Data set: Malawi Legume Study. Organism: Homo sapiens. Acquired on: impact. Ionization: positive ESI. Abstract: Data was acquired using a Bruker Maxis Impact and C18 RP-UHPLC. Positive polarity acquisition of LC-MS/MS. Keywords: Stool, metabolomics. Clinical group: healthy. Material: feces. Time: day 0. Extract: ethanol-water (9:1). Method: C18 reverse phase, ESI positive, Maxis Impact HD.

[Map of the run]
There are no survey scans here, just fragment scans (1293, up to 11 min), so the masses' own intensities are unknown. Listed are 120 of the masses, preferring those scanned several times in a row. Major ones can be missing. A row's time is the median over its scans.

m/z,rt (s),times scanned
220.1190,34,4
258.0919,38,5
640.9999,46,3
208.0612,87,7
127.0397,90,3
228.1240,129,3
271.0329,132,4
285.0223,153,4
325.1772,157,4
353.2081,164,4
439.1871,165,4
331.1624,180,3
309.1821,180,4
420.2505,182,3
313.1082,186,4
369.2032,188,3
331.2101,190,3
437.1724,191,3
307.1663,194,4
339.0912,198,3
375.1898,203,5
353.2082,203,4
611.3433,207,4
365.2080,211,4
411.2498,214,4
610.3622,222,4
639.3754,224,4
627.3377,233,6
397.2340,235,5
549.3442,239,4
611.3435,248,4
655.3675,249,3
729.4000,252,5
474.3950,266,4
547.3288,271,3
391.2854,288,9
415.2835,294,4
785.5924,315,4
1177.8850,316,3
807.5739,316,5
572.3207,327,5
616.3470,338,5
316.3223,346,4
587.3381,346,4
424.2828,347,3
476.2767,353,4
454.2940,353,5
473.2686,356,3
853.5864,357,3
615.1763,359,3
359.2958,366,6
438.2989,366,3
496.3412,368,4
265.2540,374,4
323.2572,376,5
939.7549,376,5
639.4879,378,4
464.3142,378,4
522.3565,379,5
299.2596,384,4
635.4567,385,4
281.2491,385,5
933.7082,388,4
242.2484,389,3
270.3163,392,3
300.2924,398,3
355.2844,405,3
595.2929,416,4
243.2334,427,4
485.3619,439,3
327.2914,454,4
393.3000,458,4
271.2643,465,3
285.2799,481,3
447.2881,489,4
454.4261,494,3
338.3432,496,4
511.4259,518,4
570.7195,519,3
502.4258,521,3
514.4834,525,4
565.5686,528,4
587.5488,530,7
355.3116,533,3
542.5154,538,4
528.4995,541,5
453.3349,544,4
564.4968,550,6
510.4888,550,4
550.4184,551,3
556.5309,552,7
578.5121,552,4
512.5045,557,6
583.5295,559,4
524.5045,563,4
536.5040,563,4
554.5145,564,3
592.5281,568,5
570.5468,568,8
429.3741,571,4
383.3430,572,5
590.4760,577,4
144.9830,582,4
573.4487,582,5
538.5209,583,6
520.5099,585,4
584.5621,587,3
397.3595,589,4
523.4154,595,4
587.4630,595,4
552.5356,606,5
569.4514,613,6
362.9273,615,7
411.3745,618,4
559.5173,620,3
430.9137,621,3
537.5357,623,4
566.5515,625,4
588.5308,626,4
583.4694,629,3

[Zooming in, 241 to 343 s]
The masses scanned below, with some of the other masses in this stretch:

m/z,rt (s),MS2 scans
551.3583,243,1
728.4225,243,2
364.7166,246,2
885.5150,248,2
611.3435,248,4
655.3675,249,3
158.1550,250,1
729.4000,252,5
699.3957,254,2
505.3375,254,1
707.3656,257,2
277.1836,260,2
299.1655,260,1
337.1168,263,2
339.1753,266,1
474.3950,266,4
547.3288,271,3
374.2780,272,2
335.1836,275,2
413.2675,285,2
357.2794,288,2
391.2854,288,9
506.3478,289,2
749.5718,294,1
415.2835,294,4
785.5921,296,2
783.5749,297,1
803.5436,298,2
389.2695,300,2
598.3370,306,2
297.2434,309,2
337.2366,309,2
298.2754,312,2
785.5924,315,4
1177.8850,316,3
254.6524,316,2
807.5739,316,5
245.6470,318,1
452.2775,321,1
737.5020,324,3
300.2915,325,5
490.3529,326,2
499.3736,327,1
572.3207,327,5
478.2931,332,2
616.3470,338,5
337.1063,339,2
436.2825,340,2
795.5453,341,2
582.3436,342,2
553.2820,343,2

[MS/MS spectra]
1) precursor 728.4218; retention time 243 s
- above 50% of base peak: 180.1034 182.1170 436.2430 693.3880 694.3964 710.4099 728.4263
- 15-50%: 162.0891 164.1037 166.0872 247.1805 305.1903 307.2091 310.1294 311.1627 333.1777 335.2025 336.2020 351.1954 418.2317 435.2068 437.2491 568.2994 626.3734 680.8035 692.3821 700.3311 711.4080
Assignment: Neutral losses: H2O to 710.4099, H2O + NH3 to 693.3880. Candidate ion formulas, none certain: C35H63NNaO13+, score 0.09. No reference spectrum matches.

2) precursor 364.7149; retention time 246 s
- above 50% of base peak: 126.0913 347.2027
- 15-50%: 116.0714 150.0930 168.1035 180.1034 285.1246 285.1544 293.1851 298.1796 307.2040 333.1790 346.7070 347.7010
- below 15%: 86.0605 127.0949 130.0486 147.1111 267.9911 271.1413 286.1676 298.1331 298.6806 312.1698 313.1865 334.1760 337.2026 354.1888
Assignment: Neutral losses: H2O to 346.7070. Small ions: 150.0930 C9H12NO+, 116.0714 C5H10NO2+, 86.0605 C4H8NO+. No confident formula. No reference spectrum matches.

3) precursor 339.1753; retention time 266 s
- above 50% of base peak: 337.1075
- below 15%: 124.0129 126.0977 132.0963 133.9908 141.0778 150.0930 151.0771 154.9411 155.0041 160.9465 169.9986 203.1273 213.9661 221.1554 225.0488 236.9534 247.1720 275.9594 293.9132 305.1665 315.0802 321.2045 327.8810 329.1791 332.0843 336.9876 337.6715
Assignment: Small ions: 151.0771 C9H11O2+, 150.0930 C9H12NO+. No confident formula. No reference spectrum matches.

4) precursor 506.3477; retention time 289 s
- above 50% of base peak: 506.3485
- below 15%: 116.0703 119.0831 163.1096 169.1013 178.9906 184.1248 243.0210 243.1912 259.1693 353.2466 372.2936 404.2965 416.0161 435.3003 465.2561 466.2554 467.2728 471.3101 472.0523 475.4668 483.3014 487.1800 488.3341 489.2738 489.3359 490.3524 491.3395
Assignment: Tentative composition C29H48NO6+.

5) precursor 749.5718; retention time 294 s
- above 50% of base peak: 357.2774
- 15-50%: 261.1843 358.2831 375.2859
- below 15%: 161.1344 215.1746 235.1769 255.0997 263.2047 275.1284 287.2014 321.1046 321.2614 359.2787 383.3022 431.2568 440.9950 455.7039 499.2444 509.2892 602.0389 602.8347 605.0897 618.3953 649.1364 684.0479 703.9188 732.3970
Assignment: The ion is C48H77O6+. Confidence 0.92. Class: Steroids and steroid derivatives.
Peaks:
509.2892 C31H41O6+
359.2787 C20H39O5+
357.2774 C24H37O2+
321.2614 C24H33+
287.2014 C19H27O2+
275.1284 C16H19O4+
261.1843 C17H25O2+

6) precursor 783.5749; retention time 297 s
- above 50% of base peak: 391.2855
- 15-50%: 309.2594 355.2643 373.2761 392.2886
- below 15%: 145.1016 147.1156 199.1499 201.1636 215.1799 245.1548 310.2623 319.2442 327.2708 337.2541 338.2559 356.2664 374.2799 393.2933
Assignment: Tentative composition C48H77O8+. The selected precursor is its M+2 isotope peak. Confidence 0.67.

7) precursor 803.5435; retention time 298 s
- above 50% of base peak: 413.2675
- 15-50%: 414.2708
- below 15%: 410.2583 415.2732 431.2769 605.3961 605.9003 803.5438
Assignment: The ion is C48H76NaO8+. Confidence 1.00. Class: Steroids and steroid derivatives.

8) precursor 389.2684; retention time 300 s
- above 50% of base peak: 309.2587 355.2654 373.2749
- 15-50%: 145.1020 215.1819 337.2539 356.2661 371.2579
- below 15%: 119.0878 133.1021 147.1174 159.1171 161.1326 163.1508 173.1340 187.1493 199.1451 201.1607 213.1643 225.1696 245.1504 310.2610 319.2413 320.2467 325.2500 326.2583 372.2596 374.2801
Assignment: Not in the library, but it fragments like 12-Ketolithocholic acid (CC(CCC(=O)O)C1CCC2C3CCC4CC(O)CCC4(C)C3CC(=O)C12C) offset by -2.0157 = -H2. (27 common, 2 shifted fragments) Likely C24H36O4, observed as [M+H]+. Treat the relationship as a lead only.
Peaks:
371.2579 C24H35O3+
309.2587 C23H33+
215.1819 C16H23+
213.1643 C16H21+
187.1493 C14H19+
173.1340 C13H17+
161.1326 C12H17+
159.1171 C12H15+
147.1174 C11H15+
145.1020 C11H13+
133.1021 C10H13+

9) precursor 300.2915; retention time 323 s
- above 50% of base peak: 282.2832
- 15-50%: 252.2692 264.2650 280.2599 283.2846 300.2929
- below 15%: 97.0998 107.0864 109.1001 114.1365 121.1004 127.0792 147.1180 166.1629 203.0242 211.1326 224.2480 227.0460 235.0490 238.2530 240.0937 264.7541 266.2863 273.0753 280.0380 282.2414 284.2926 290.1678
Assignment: The ion is C18H38NO2+.

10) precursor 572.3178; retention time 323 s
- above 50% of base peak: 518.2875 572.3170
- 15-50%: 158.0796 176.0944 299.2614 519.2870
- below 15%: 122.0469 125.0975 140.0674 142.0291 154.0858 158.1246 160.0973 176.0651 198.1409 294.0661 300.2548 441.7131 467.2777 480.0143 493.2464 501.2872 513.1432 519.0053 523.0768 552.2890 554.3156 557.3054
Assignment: Neutral losses: 3 H2O to 518.2875. Small ions: 125.0975 C8H13O+. No confident formula. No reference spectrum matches.

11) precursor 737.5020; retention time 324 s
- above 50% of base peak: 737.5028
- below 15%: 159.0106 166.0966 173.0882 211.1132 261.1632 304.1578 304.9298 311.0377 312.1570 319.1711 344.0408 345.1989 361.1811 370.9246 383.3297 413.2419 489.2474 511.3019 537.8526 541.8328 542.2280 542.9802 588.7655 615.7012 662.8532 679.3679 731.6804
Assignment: Tentative composition C36H74NaO13+. This ion alone may not settle the call.

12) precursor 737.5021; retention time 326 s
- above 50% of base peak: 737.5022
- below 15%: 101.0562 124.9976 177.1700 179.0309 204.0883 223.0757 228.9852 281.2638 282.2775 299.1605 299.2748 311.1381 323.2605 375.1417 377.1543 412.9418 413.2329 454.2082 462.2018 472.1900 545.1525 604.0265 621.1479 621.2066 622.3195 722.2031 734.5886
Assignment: Tentative composition C36H74NaO13+. This ion alone may not settle the call.

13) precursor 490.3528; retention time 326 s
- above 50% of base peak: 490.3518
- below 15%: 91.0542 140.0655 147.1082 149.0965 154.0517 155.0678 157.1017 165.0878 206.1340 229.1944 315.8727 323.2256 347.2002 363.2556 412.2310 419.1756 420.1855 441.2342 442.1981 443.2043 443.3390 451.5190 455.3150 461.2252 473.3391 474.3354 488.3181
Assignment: Neutral losses: H2O + NH3 to 455.3150. Small ions: 157.1017 C12H13+, 91.0542 C7H7+. Possible markers: 91.0542 (benzyl or tropylium). No confident formula. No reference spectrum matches.

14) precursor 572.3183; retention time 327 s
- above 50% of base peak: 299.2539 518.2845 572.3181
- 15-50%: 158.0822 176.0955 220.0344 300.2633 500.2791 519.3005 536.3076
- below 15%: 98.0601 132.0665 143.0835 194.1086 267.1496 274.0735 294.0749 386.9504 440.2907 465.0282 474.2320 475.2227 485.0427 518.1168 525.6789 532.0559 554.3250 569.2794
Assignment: Small ions: 132.0665 C5H10NO3+. No confident formula. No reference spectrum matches.

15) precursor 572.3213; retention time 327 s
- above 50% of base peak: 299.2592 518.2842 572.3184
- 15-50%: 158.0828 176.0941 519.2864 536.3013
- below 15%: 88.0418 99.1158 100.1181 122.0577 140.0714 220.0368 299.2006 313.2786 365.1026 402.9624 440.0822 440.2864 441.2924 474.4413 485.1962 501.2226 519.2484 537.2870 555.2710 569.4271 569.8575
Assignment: Neutral losses: 2 H2O to 536.3013. No confident formula. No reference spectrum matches.

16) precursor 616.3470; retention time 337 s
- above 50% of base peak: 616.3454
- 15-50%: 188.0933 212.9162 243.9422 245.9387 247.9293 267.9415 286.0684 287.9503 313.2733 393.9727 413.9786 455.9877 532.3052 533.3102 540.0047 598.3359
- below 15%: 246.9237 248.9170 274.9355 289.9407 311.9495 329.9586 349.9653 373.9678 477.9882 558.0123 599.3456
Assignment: The ion is C27H55NO12P+. This scan alone may not settle the call.

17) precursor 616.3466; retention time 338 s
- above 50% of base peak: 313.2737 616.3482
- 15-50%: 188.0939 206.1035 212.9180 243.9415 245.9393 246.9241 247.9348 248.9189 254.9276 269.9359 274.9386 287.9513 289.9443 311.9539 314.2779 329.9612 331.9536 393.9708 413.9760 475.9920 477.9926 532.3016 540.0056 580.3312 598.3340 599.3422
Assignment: The ion is C27H55NO12P+. This scan alone may not settle the call.

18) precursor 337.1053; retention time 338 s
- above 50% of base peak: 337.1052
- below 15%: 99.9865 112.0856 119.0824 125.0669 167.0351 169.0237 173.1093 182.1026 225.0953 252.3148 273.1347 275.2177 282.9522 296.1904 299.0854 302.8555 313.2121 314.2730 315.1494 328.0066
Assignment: The ion is C18H18NaO5+. This ion alone may not settle the call.

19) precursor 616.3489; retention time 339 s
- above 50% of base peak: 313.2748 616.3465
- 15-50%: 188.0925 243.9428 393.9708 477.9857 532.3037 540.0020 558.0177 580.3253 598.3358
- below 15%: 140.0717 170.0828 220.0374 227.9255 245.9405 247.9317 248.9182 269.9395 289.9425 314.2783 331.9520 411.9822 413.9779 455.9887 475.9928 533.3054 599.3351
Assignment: Ion C27H55NO12P+, likely [M+H]+ of C27H54NO12P; structure open. Confidence 0.87. Class: Glycerophospholipids.
Peaks:
616.3465 C27H55NO12P+ (precursor)
598.3358 C27H53NO11P+
580.3253 C27H51NO10P+
532.3037 C26H47NO8P+
313.2748 C19H37O3+
220.0374 C7H11NO5P+
188.0925 C8H14NO4+
170.0828 C8H12NO3+
140.0717 C7H10NO2+
Chance of each structure for C27H54NO12P [M+H]+:
CCCCCCCCCCCCCCCC(=O)OCC(O)COP(=O)(O)OCCNCC1(O)OCC(O)C(O)C1O: 0.33
CCCCCCCCCCCCCCCC(=O)OC(CO)COP(=O)(O)OCCNCC1(O)OCC(O)C(O)C1O: 0.21
none of these: 0.46

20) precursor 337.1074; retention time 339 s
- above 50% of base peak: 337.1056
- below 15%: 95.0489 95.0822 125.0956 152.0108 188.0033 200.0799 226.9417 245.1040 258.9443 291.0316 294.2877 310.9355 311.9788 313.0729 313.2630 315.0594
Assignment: The ion is C18H18NaO5+. This ion alone may not settle the call.

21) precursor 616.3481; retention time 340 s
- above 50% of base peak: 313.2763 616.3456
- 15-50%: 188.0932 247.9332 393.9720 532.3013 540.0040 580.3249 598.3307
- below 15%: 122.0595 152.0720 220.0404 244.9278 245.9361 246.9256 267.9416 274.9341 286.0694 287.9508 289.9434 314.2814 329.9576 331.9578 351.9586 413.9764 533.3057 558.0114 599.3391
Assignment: Tentative composition C27H55NO12P+. This scan alone may not settle the call.

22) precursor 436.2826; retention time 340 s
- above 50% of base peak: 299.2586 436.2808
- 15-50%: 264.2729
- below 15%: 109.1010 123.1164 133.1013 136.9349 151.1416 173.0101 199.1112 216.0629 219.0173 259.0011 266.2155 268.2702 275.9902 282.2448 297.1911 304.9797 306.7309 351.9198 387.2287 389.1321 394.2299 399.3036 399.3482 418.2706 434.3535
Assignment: Tentative composition C21H43NO6P+. This scan alone may not settle the call. Confidence 0.76.
Peaks:
436.2808 C21H43NO6P+ (precursor)
418.2706 C21H41NO5P+
387.2287 C20H36O5P+
299.2586 C18H35O3+
282.2448 C17H32NO2+
216.0629 C5H15NO6P+
133.1013 C10H13+
123.1164 C9H15+
109.1010 C8H13+

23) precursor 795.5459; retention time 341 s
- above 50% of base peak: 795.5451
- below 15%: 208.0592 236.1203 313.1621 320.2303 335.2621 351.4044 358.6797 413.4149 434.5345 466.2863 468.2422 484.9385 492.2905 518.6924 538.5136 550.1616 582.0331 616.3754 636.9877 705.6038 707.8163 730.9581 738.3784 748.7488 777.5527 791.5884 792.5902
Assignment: Tentative composition C39H80NaO14+. This ion alone may not settle the call.

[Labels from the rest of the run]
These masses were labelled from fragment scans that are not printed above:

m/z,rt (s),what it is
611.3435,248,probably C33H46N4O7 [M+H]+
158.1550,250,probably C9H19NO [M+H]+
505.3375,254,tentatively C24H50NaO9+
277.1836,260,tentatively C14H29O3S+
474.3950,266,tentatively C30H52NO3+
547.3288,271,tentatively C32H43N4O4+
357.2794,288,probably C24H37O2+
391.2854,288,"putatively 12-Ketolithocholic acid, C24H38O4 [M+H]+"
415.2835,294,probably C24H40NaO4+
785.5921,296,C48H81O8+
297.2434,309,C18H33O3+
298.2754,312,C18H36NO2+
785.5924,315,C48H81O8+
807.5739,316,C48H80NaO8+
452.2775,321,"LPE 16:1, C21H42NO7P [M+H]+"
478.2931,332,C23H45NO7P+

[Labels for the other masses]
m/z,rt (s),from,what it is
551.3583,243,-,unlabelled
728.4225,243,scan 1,unlabelled
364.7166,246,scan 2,unlabelled
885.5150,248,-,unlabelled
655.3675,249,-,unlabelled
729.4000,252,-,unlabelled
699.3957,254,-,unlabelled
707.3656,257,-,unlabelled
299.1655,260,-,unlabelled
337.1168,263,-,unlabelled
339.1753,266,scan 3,unlabelled
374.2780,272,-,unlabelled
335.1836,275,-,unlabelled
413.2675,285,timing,probably [M+Na]+ of the molecule that gives 391.2854 (putatively 12-Ketolithocholic acid)
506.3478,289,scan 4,tentatively C29H48NO6+
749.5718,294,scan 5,C48H77O6+
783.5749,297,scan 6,perhaps an isotope peak of C48H77O8+
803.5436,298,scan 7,C48H76NaO8+
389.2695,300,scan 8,probably C24H36O4 [M+H]+
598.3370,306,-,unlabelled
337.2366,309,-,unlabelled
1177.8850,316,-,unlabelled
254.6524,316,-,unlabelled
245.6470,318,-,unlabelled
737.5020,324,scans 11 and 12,tentatively C36H74NaO13+
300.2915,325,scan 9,probably C18H38NO2+
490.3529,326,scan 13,unlabelled
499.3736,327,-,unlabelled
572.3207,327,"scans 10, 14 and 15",unlabelled
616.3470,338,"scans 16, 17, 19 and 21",probably C27H54NO12P [M+H]+
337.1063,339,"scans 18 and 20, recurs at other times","probably C18H18NaO5+ (perhaps background, or a peak's tail)"
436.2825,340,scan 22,tentatively C21H43NO6P+
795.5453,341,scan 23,tentatively C39H80NaO14+
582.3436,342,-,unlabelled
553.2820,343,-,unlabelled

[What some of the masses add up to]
- At 288 s, 2 masses probably come from one molecule, putatively 12-Ketolithocholic acid (C24H38O4): 391.2854 [M+H]+ and 413.2675 [M+Na]+.